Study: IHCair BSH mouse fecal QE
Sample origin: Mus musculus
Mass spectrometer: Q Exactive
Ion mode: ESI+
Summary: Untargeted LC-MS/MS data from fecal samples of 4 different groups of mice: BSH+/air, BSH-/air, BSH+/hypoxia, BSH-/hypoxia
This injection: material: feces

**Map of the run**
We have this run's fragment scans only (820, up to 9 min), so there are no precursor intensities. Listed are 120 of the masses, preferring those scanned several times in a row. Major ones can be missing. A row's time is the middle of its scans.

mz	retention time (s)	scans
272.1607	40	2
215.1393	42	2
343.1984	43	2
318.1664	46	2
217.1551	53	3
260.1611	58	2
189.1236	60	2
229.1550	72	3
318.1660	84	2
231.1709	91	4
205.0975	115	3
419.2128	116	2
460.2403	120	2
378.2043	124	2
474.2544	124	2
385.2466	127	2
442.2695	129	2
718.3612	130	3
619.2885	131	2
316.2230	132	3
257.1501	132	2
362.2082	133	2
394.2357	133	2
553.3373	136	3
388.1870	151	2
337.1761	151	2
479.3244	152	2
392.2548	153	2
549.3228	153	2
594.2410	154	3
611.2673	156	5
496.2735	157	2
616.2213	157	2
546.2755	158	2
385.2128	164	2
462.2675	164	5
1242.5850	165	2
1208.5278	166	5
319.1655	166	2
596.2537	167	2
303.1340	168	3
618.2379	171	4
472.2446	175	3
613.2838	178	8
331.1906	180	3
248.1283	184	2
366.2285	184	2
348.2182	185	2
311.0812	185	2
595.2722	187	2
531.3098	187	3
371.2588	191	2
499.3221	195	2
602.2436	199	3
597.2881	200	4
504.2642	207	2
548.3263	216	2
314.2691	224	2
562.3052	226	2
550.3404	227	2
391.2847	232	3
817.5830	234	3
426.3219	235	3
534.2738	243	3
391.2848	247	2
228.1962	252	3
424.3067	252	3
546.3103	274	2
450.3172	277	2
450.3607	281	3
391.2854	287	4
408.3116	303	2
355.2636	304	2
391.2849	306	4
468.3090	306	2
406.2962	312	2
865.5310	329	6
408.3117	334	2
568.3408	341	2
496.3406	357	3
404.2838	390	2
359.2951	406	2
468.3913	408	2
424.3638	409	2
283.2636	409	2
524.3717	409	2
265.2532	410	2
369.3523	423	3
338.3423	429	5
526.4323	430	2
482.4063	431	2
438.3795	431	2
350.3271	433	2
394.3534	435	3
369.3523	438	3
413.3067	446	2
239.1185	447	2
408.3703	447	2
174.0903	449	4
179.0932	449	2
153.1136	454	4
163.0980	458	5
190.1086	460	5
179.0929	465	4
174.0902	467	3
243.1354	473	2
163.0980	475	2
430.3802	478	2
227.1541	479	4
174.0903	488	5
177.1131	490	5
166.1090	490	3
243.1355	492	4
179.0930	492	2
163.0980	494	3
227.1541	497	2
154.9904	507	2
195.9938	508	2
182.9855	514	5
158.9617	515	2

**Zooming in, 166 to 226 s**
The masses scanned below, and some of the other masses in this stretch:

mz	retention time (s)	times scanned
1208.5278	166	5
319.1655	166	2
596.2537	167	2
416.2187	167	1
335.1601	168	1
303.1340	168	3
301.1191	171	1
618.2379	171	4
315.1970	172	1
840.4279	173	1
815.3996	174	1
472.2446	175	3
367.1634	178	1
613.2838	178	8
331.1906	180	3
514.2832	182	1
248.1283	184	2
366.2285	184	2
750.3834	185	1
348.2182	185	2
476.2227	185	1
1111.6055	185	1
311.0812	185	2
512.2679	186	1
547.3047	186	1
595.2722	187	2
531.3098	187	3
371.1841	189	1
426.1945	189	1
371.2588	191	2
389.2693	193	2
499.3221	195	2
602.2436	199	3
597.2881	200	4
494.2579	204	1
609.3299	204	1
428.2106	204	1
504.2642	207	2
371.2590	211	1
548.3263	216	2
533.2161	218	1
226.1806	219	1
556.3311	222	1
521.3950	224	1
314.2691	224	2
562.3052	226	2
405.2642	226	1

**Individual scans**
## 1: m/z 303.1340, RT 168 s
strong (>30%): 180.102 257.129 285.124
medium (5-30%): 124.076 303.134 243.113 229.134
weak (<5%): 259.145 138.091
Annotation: Composition C16H19N2O4+; not identified further.
Peaks:
  124.076 = C7H10NO+
  180.102 = C10H14NO2+
  229.134 = C14H17N2O+
  243.113 = C14H15N2O2+
  257.129 = C15H17N2O2+
  285.124 = C16H17N2O3+
  303.134 = precursor

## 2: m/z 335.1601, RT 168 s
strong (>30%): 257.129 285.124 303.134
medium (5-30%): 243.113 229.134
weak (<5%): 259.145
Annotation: C17H23N2O5+; most likely C17H22N2O5 as [M+H]+. No structure assigned.
Peaks:
  229.134 = C14H17N2O+
  243.113 = C14H15N2O2+
  257.129 = C15H17N2O2+
  259.145 = C15H19N2O2+
  285.124 = C16H17N2O3+
  303.134 = C16H19N2O4+

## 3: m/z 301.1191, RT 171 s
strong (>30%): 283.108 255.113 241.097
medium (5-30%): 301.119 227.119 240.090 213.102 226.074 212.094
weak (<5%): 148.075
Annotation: C16H17N2O4+; most likely C16H16N2O4 as [M+H]+. No structure assigned.
Peaks:
  213.102 = C13H13N2O+
  227.119 = C14H15N2O+
  241.097 = C14H13N2O2+
  255.113 = C15H15N2O2+
  283.108 = C16H15N2O3+
  301.119 = precursor
Candidates for C16H16N2O4 [M+H]+, with the chance of each:
  C=CC1=C(C)C(=CC2=NC(=O)C(CCC(=O)O)=C2C)NC1=O (0.16)
  something else (0.84)

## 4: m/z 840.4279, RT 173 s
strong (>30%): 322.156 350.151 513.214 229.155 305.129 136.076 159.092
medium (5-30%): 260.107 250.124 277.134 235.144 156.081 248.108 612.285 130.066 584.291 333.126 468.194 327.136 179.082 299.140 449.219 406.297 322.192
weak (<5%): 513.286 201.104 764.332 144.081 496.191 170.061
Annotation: C45H58N7O9+; most likely C45H57N7O9 as [M+H]+. No structure assigned.
Peaks:
  130.066 = C9H8N+
  136.076 = C8H10NO+
  156.081 = C11H10N+
  159.092 = C10H11N2+
  179.082 = C9H11N2O2+
  229.155 = C11H21N2O3+
  235.144 = C13H19N2O2+
  248.108 = C17H14NO+
  250.124 = C17H16NO+
  260.107 = C18H14NO+
  277.134 = C18H17N2O+
  299.140 = C17H19N2O3+
  305.129 = C19H17N2O2+
  322.156 = C19H20N3O2+
  322.192 = C20H24N3O+
  327.136 = C19H15N6+
  350.151 = C20H20N3O3+
  584.291 = C38H38N3O3+
  612.285 = C34H38N5O6+

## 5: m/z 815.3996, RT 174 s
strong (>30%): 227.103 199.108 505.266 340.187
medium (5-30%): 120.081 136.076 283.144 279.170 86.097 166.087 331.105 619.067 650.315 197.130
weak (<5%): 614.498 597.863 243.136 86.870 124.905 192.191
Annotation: Tentatively CC(C)CC(NC(=O)C(CCC(=O)O)NC(=O)C1CCCN1C(=O)C(Cc1ccc(O)cc1)NC(=O)C(N)Cc1ccccc1)C(=O)NC(Cc1ccccc1)C(=O)O or a related isomer (C43H54N6O10, [M+H]+).
Peaks:
  86.097 = C5H12N+
  120.081 = C8H10N+
  136.076 = C8H10NO+
  166.087 = C9H12NO2+
  199.108 = C9H15N2O3+
  227.103 = C10H15N2O4+
  243.136 = C12H15N6+
  279.170 = C15H23N2O3+
  283.144 = C17H19N2O2+
  331.105 = C15H15N4O5+
  340.187 = C16H26N3O5+
  505.266 = C25H37N4O7+
Candidates for C43H54N6O10 [M+H]+, with the chance of each:
  CC(C)CC(NC(=O)C(CCC(=O)O)NC(=O)C1CCCN1C(=O)C(Cc1ccc(O)cc1)NC(=O)C(N)Cc1ccccc1)C(=O)NC(Cc1ccccc1)C(=O)O (0.36)
  something else (0.64)

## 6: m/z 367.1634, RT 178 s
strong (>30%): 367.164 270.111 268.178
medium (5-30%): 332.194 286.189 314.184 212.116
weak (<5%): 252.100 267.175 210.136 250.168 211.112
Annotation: C19H24N2NaO4+; most likely C19H24N2O4 as [M+Na]+. No structure assigned. Likely class: Carboxylic acids and derivatives.
Peaks:
  211.112 = C15H15O+
  212.116 = C10H16N2O3+•
  252.100 = C14H15NNaO2+
  270.111 = C14H17NNaO3+
  367.164 = precursor
Candidates for C19H24N2O4 [M+Na]+, with the chance of each:
  O=C(O)C1CCCN1C(=O)C1CCCN1C(=O)CCc1ccccc1 (in silico) (0.21)
  something else (0.79)

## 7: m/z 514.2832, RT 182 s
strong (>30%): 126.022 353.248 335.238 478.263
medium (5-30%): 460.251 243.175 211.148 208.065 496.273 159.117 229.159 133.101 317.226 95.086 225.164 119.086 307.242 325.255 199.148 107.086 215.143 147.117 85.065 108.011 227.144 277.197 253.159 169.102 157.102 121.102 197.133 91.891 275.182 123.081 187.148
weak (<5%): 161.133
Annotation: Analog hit: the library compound | CC(CCC(=O)NCCS(=O)(=O)O)C1CCC2C3C=CC4CC(=O)CCC4(C)C3CC(O)C12C | [M+H]+ | delta +18.0106 | +H2O. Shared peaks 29, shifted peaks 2. That gives C26H44NO7S+. Probably water added: a hydrated form, or a less dehydrated ion of the same compound; the site is not known. Treat the relationship as a lead only.
Peaks:
  85.065 = C5H9O+
  95.086 = C7H11+
  107.086 = C8H11+
  119.086 = C9H11+
  121.102 = C9H13+
  123.081 = C8H11O+
  126.022 = C2H8NO3S+
  133.101 = C10H13+
  147.117 = C11H15+
  157.102 = C12H13+
  159.117 = C12H15+
  169.102 = C13H13+
  187.148 = C14H19+
  197.133 = C15H17+
  199.148 = C15H19+
  208.065 = C7H14NO4S+
  211.148 = C16H19+
  215.143 = C15H19O+
  225.164 = C17H21+
  227.144 = C16H19O+
  229.159 = C16H21O+
  243.175 = C17H23O+
  317.226 = C24H29+
  335.238 = C24H31O+
  353.248 = C24H33O2+
  460.251 = C26H38NO4S+
  478.263 = C26H40NO5S+
  496.273 = C26H42NO6S+

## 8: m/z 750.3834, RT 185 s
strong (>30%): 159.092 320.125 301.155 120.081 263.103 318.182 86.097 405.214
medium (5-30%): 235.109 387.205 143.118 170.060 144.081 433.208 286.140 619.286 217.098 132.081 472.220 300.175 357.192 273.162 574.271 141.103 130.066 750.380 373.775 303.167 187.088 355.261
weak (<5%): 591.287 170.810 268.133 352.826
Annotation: C38H52N7O9+; most likely C38H51N7O9 as [M+H]+. No structure assigned. Likely class: Polypeptides.
Peaks:
  86.097 = C5H12N+
  120.081 = C8H10N+
  130.066 = C9H8N+
  132.081 = C9H10N+
  141.103 = C7H13N2O+
  143.118 = C7H15N2O+
  144.081 = C10H10N+
  159.092 = C10H11N2+
  170.060 = C11H8NO+
  187.088 = C11H11N2O+
  217.098 = C12H13N2O2+
  268.133 = C17H18NO2+
  300.175 = C22H22N+
  301.155 = C17H21N2O3+
  303.167 = C12H23N4O5+
  318.182 = C17H24N3O3+
  355.261 = C20H31N6+
  433.208 = C21H29N4O6+
  472.220 = C23H30N5O6+
  574.271 = C36H36N3O4+
  619.286 = C32H39N6O7+
  750.380 = precursor

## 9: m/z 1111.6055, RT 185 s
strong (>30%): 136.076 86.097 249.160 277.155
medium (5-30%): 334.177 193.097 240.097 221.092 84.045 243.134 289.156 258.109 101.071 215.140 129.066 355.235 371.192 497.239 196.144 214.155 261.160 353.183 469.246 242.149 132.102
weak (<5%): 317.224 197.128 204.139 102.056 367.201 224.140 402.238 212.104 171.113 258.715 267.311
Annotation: Best ion formula, uncertain: C54H83N10O15+. Likely class: Carboxylic acids and derivatives.
Peaks:
  84.045 = C4H6NO+
  86.097 = C5H12N+
  101.071 = C4H9N2O+
  102.056 = C4H8NO2+
  129.066 = C5H9N2O2+
  132.102 = C6H14NO2+
  136.076 = C8H10NO+
  193.097 = C10H13N2O2+
  196.144 = C10H18N3O+
  197.128 = C10H17N2O2+
  204.139 = C13H18NO+
  214.155 = C10H20N3O2+
  215.140 = C10H19N2O3+
  221.092 = C11H13N2O3+
  242.149 = C11H20N3O3+
  243.134 = C11H19N2O4+
  249.160 = C14H21N2O2+
  258.109 = C10H16N3O5+
  261.160 = C15H21N2O2+
  277.155 = C15H21N2O3+
  289.156 = C16H21N2O3+

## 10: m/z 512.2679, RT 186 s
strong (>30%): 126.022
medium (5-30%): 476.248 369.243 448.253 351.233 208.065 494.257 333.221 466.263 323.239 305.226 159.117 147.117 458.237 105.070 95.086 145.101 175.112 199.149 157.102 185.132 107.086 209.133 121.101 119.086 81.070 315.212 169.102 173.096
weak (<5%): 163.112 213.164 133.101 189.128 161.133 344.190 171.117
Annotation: Level 3: related to the [M+H-H2O]+ ion of taurohyocholic acid, CC(CCC(=O)NCCS(=O)(=O)O)C1CCC2C3C(O)C(O)C4CC(O)CCC4(C)C3CCC12C, with +O -H2 (+13.9793 Da). (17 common, 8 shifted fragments) Ion formula C26H42NO7S+. The formula is firmer than the structure.
Peaks:
  81.070 = C6H9+
  95.086 = C7H11+
  105.070 = C8H9+
  119.086 = C9H11+
  121.101 = C9H13+
  126.022 = C2H8NO3S+
  133.101 = C10H13+
  145.101 = C11H13+
  147.117 = C11H15+
  159.117 = C12H15+
  161.133 = C12H17+
  163.112 = C11H15O+
  173.096 = C12H13O+
  175.112 = C12H15O+
  185.132 = C14H17+
  189.128 = C13H17O+
  199.149 = C15H19+
  208.065 = C7H14NO4S+
  213.164 = C16H21+
  333.221 = C24H29O+
  351.233 = C24H31O2+
  369.243 = C24H33O3+
  476.248 = C26H38NO5S+
  494.257 = C26H40NO6S+

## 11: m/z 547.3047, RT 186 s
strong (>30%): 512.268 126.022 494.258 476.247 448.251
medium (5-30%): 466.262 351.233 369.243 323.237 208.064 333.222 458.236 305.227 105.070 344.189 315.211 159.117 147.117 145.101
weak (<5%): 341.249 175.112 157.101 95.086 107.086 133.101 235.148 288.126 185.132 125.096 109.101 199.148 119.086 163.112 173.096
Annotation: Best ion formula, uncertain: C26H47N2O8S+.
Peaks:
  95.086 = C7H11+
  105.070 = C8H9+
  107.086 = C8H11+
  126.022 = C2H8NO3S+
  145.101 = C11H13+
  147.117 = C11H15+
  157.101 = C12H13+
  159.117 = C12H15+
  175.112 = C12H15O+
  208.064 = C7H14NO4S+
  315.211 = C16H31N2O2S+
  341.249 = C23H33O2+
  344.189 = C17H30NO4S+
  448.251 = C25H38NO4S+
  458.236 = C26H36NO4S+
  466.262 = C25H40NO5S+
  476.247 = C26H38NO5S+
  494.258 = C26H40NO6S+
  512.268 = C26H42NO7S+

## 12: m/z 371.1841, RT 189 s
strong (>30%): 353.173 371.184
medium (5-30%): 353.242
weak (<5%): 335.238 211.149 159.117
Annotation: C20H28NaO5+; most likely C20H28O5 as [M+Na]+. No structure assigned.
Peaks:
  353.173 = C20H26NaO4+
  371.184 = precursor

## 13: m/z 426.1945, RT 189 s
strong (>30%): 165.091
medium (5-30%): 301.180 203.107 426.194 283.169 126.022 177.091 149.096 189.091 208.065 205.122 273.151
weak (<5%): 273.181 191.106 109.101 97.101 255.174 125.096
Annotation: Composition C21H32NO6S+; not identified further.
Peaks:
  126.022 = C2H8NO3S+
  149.096 = C10H13O+
  165.091 = C10H13O2+
  177.091 = C11H13O2+
  189.091 = C12H13O2+
  191.106 = C12H15O2+
  203.107 = C13H15O2+
  205.122 = C13H17O2+
  208.065 = C7H14NO4S+
  283.169 = C19H23O2+
  301.180 = C19H25O3+
  426.194 = precursor

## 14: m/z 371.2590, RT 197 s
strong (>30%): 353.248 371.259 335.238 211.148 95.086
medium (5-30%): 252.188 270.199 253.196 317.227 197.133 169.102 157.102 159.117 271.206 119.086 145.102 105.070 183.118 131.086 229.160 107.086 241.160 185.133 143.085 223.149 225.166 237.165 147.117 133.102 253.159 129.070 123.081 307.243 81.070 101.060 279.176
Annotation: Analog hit: 3a,4b,7a-trihydroxy-5b-cholanoic acid | CC(CCC(=O)O)C1CCC2C3C(O)CC4C(O)C(O)CCC4(C)C3CCC12C | [M+H-2H2O]+ | delta -2.0157 | -H2. (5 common, 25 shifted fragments) That gives C24H35O3+. The formula is firmer than the structure.
Peaks:
  95.086 = C7H11+
  105.070 = C8H9+
  107.086 = C8H11+
  119.086 = C9H11+
  129.070 = C10H9+
  131.086 = C10H11+
  133.102 = C10H13+
  143.085 = C11H11+
  145.102 = C11H13+
  147.117 = C11H15+
  157.102 = C12H13+
  159.117 = C12H15+
  169.102 = C13H13+
  183.118 = C14H15+
  185.133 = C14H17+
  197.133 = C15H17+
  211.148 = C16H19+
  223.149 = C17H19+
  229.160 = C16H21O+
  252.188 = C19H24+•
  253.196 = C19H25+
  317.227 = C24H29+
  335.238 = C24H31O+
  353.248 = C24H33O2+
  371.259 = precursor

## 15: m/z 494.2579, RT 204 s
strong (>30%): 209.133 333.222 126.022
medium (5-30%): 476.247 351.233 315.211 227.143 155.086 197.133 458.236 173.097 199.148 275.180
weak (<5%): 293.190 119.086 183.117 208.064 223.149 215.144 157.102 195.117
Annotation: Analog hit: Taurocholic acid | CC(CCC(=O)NCCS(=O)(=O)O)C1CCC2C3C(O)CC4CC(O)CCC4(C)C3CC(O)C12C | [M+H-2H2O]+ | delta +13.9793 | +O -H2. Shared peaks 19, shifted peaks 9. Ion formula C26H40NO6S+. The formula is firmer than the structure.
Peaks:
  119.086 = C9H11+
  126.022 = C2H8NO3S+
  157.102 = C12H13+
  173.097 = C12H13O+
  183.117 = C14H15+
  197.133 = C15H17+
  199.148 = C15H19+
  208.064 = C7H14NO4S+
  209.133 = C16H17+
  215.144 = C15H19O+
  223.149 = C17H19+
  227.143 = C16H19O+
  333.222 = C24H29O+
  351.233 = C24H31O2+
  476.247 = C26H38NO5S+

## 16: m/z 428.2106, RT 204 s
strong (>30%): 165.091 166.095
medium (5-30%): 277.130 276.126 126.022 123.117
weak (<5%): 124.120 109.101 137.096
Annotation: Composition C21H34NO6S+; not identified further. Likely class: Benzopyrans.
Peaks:
  123.117 = C9H15+
  126.022 = C2H8NO3S+
  165.091 = C10H13O2+
  276.126 = C12H22NO4S+

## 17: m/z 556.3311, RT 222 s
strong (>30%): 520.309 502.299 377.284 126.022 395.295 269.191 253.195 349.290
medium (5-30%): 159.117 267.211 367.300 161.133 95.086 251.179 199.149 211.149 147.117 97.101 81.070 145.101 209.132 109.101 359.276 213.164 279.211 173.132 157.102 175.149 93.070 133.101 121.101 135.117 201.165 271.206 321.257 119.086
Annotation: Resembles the [M+H]+ spectrum of a known compound (CC(C=CC(=O)NCCS(=O)(=O)O)C1CCC2C3C(O)C(O)C4CC(O)CCC4(C)C3CCC12C, m/z 514.2833); the precursor differs by +C3H6. (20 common, 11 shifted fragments) Ion C29H50NO7S+, neutral C29H49NO7S. The link is tentative.
Peaks:
  126.022 = C2H8NO3S+
  133.101 = C10H13+
  145.101 = C11H13+
  147.117 = C11H15+
  157.102 = C12H13+
  159.117 = C12H15+
  161.133 = C12H17+
  173.132 = C13H17+
  175.149 = C13H19+
  199.149 = C15H19+
  201.165 = C15H21+
  209.132 = C16H17+
  211.149 = C16H19+
  213.164 = C16H21+
  251.179 = C19H23+
  253.195 = C19H25+
  267.211 = C20H27+
  269.191 = C19H25O+
  271.206 = C19H27O+
  349.290 = C26H37+
  359.276 = C24H39S+
  367.300 = C26H39O+
  377.284 = C27H37O+
  395.295 = C27H39O2+
  502.299 = C29H44NO4S+
  520.309 = C29H46NO5S+

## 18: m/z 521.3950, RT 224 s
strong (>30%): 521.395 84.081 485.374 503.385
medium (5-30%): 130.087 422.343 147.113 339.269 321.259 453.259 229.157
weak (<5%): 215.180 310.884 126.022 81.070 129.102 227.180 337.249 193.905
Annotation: C30H53N2O5+; most likely C30H52N2O5 as [M+H]+. No structure assigned. Likely class: Steroids and steroid derivatives.
Peaks:
  81.070 = C6H9+
  84.081 = C5H10N+
  129.102 = C6H13N2O+
  130.087 = C6H12NO2+
  147.113 = C6H15N2O2+
  215.180 = C16H23+
  227.180 = C17H23+
  422.343 = C29H44NO+
  485.374 = C30H49N2O3+
  503.385 = C30H51N2O4+
  521.395 = precursor

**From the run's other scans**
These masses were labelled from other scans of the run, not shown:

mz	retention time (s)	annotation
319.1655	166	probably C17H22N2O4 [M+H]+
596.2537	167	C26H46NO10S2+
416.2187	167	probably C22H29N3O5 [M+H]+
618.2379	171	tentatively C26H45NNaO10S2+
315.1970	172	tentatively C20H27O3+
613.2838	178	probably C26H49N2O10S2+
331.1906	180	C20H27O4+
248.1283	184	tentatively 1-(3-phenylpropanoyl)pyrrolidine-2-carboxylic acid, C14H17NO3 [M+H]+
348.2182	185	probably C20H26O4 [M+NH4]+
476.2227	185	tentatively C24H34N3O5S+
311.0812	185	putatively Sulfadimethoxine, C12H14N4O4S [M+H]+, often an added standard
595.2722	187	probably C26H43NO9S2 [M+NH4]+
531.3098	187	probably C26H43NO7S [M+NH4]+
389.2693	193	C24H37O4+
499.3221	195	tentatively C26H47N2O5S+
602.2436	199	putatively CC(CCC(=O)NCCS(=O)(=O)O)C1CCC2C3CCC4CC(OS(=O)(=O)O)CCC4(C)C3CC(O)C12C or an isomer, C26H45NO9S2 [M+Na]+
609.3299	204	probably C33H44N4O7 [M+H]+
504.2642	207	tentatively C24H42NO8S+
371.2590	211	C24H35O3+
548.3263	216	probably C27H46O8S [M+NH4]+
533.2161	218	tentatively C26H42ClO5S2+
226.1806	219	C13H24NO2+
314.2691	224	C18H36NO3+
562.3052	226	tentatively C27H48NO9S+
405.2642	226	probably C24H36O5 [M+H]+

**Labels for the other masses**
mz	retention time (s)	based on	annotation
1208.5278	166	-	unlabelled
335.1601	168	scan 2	probably C17H22N2O5 [M+H]+
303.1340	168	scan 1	C16H19N2O4+
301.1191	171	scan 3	probably C16H16N2O4 [M+H]+
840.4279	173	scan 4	probably C45H57N7O9 [M+H]+
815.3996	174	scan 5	tentatively CC(C)CC(NC(=O)C(CCC(=O)O)NC(=O)C1CCCN1C(=O)C(Cc1ccc(O)cc1)NC(=O)C(N)Cc1ccccc1)C(=O)NC(Cc1ccccc1)C(=O)O or an isomer, C43H54N6O10 [M+H]+
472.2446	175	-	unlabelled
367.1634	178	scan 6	probably C19H24N2O4 [M+Na]+
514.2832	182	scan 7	C26H44NO7S+
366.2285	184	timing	probably [M+NH4]+ of the molecule that gives 371.1841 (C20H28O5)
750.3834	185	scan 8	probably C38H51N7O9 [M+H]+
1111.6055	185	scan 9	tentatively C54H83N10O15+
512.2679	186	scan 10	C26H42NO7S+
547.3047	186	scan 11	tentatively C26H47N2O8S+
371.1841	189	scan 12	probably C20H28O5 [M+Na]+
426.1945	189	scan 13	C21H32NO6S+
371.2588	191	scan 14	C24H35O3+
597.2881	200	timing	probably [M+NH4]+ of the molecule that gives 602.2436 (C26H45NO9S2)
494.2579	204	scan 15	C26H40NO6S+
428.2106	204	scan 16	C21H34NO6S+
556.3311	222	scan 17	probably C29H49NO7S [M+H]+
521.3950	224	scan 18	probably C30H52N2O5 [M+H]+

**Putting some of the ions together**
- At 189 s, 2 masses probably come from one molecule, C20H28O5: 371.1841 [M+Na]+ and 366.2285 [M+NH4]+.
- At 199 s, 2 masses probably come from one molecule, putatively CC(CCC(=O)NCCS(=O)(=O)O)C1CCC2C3CCC4CC(OS(=O)(=O)O)CCC4(C)C3CC(O)C12C or an isomer (C26H45NO9S2): 602.2436 [M+Na]+ and 597.2881 [M+NH4]+.